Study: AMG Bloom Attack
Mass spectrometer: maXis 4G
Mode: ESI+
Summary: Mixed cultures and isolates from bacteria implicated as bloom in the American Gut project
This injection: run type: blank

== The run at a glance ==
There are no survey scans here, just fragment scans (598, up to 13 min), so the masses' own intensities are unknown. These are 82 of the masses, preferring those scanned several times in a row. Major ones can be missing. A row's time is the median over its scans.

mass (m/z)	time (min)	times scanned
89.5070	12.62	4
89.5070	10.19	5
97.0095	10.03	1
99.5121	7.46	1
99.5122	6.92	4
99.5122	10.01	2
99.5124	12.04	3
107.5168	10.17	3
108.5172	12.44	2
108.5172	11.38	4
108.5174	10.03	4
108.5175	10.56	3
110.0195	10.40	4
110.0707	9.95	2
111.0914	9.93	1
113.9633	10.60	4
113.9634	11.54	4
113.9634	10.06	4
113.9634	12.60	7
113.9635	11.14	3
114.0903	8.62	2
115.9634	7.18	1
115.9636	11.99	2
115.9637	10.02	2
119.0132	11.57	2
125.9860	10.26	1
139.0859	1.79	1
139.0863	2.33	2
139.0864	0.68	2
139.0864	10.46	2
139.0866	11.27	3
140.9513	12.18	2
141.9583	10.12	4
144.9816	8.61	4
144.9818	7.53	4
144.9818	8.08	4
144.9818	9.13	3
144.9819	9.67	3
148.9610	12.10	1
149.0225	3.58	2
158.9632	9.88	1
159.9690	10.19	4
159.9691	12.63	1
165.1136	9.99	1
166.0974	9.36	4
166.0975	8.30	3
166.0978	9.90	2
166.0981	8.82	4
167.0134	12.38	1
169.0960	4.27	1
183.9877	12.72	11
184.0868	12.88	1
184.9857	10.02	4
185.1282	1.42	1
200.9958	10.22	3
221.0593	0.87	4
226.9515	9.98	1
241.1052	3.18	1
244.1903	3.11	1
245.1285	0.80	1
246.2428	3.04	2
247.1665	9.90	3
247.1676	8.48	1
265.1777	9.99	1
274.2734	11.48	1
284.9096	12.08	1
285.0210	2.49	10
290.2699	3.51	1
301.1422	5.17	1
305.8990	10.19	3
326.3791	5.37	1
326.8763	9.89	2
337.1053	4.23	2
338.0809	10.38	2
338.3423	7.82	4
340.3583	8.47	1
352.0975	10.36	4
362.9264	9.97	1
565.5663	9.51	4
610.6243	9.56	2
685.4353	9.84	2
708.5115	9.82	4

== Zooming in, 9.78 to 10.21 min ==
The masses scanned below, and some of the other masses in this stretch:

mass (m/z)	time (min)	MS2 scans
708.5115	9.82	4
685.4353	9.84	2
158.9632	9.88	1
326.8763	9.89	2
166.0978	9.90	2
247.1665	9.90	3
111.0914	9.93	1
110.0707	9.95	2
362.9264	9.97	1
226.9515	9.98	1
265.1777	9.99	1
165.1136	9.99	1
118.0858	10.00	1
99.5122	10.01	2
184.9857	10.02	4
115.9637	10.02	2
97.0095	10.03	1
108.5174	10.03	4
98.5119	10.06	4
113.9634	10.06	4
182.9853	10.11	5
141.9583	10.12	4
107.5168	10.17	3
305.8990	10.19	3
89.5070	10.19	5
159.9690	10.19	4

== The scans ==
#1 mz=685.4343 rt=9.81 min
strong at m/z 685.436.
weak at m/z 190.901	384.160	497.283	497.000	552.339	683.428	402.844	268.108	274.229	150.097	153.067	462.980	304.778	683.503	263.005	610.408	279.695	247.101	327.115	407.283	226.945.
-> Tentative composition C42H63NaO4P+. Another ion of the same compound would help confirm this.

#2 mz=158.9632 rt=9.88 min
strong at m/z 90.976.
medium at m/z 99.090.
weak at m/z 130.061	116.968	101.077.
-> Reads as salt cluster ion. This scan alone may not settle the call. Confidence 0.95.

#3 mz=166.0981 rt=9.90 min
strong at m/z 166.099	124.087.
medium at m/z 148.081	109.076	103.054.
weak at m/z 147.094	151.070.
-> Tentative composition C8H12N3O+. Confidence 0.62.
Ranked candidates for C8H11N3O [M+H]+:
- 4% CC(=O)Nc1ccc(C)c(N)n1 (in silico)
- 3% CC(=O)Nc1cc(C)cc(N)n1 (in silico)
- 3% CC(=O)Nc1nc(N)ccc1C (in silico)
- 90% other
Annotated peaks:
- 109.076 C6H9N2+ (loss of C2H3NO)
- 124.087 C6H10N3+ (loss of C2H2O)
- 166.099 C8H12N3O+ (precursor)

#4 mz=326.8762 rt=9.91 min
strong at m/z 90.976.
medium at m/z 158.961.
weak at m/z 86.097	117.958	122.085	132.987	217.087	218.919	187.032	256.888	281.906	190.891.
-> Likely salt cluster ion: C2H6O6Cl2Na4K+. Confidence 0.96.

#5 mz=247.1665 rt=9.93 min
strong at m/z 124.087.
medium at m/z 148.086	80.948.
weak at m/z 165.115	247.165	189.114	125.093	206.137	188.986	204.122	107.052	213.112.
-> Tentative composition C12H19N6+. This scan alone may not settle the call. Confidence 0.90.
Annotated peaks:
- 124.087 C6H10N3+ (loss of C6H9N3)
- 148.086 C8H10N3+ (loss of C4H9N3)
- 189.114 C10H13N4+ (loss of C2H6N2)
- 247.165 C12H19N6+ (precursor)

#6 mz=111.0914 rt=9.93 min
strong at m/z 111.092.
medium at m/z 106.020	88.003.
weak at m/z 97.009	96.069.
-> Tentative composition C6H11N2+. This scan alone may not settle the call.

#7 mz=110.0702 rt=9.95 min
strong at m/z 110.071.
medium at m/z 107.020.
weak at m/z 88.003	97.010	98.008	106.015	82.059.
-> Likely formula C5H7N3 ([M+H]+, ion C5H8N3+).

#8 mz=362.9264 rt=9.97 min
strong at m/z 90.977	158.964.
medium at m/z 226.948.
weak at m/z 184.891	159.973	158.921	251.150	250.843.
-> Reads as salt cluster ion. Confidence 0.80.

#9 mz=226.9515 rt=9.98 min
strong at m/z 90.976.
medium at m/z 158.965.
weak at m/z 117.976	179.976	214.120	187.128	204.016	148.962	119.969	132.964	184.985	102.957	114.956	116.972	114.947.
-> Reads as salt cluster ion. Confidence 0.80.

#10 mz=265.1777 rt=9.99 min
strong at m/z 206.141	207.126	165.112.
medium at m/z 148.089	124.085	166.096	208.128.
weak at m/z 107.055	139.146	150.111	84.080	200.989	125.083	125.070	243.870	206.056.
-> Tentative composition C12H21N6O+. Another ion of the same compound would help confirm this. Confidence 0.63.
Annotated peaks:
- 84.080 C5H10N+ (loss of C7H11N5O)
- 124.085 C6H10N3+ (loss of C6H11N3O)
- 165.112 C8H13N4+ (loss of C4H8N2O)
- 166.096 C8H12N3O+ (loss of C4H9N3)
- 207.126 C10H15N4O+ (loss of C2H6N2)

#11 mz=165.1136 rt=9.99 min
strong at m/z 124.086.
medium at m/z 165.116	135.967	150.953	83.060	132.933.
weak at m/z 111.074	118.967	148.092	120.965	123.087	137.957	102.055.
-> Tentative composition C8H13N4+. This scan alone may not settle the call. Confidence 0.80.
Annotated peaks:
- 83.060 C4H7N2+ (loss of C4H6N2)
- 124.086 C6H10N3+ (loss of C2H3N)

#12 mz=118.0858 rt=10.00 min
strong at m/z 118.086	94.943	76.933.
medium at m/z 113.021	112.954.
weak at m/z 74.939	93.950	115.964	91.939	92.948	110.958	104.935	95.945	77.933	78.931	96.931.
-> Tentative composition C5H12NO2+. This scan alone may not settle the call.

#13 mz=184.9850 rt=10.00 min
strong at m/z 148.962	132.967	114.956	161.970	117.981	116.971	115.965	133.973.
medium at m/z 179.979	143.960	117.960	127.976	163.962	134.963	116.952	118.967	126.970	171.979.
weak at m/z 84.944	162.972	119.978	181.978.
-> Reads as inorganic or metal-containing ion. Confidence 0.80.

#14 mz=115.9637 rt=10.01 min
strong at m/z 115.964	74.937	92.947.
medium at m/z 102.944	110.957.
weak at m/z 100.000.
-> Reads as inorganic or metal-containing ion. Confidence 0.80.

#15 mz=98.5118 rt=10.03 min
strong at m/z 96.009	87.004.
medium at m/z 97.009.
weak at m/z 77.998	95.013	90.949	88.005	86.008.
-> Unknown.

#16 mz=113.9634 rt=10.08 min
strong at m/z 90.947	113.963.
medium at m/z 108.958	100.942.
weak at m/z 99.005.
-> Reads as inorganic or metal-containing ion. Confidence 0.80.

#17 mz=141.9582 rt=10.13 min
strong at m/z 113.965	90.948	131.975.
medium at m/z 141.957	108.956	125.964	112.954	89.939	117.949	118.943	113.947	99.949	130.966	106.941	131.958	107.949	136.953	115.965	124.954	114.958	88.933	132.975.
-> Reads as inorganic or metal-containing ion. This scan alone may not settle the call. Confidence 0.78.

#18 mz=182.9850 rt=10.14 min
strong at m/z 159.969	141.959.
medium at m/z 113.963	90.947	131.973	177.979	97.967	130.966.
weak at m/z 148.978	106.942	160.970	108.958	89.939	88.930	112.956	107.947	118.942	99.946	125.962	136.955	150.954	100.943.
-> Reads as inorganic or metal-containing ion. Confidence 0.80.

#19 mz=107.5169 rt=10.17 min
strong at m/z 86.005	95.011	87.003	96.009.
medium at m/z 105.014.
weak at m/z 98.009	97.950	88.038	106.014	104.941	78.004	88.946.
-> Unknown.

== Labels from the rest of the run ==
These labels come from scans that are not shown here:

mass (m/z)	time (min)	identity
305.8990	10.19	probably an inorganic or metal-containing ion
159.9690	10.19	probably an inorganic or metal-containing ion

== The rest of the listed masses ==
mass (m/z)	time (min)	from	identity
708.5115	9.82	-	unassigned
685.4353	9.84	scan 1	tentatively C42H63NaO4P+
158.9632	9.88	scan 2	probably a salt cluster ion
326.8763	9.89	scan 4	probably a salt cluster ion
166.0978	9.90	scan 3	tentatively C8H12N3O+
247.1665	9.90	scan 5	tentatively C12H19N6+
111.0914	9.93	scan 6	tentatively C6H11N2+
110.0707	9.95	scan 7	probably C5H7N3 [M+H]+
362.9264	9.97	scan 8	probably a salt cluster ion
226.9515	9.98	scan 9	probably a salt cluster ion
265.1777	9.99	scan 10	tentatively C12H21N6O+
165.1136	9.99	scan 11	tentatively C8H13N4+
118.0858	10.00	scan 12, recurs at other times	tentatively C5H12NO2+ (perhaps background, or a peak's tail)
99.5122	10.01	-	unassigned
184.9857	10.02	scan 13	probably an inorganic or metal-containing ion
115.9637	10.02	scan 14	probably an inorganic or metal-containing ion
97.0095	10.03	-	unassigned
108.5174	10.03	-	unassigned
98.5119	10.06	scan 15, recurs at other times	unassigned (perhaps background, or a peak's tail)
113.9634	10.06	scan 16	probably an inorganic or metal-containing ion
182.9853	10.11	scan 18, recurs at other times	probably an inorganic or metal-containing ion (perhaps background, or a peak's tail)
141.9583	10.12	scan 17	probably an inorganic or metal-containing ion
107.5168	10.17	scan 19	unassigned
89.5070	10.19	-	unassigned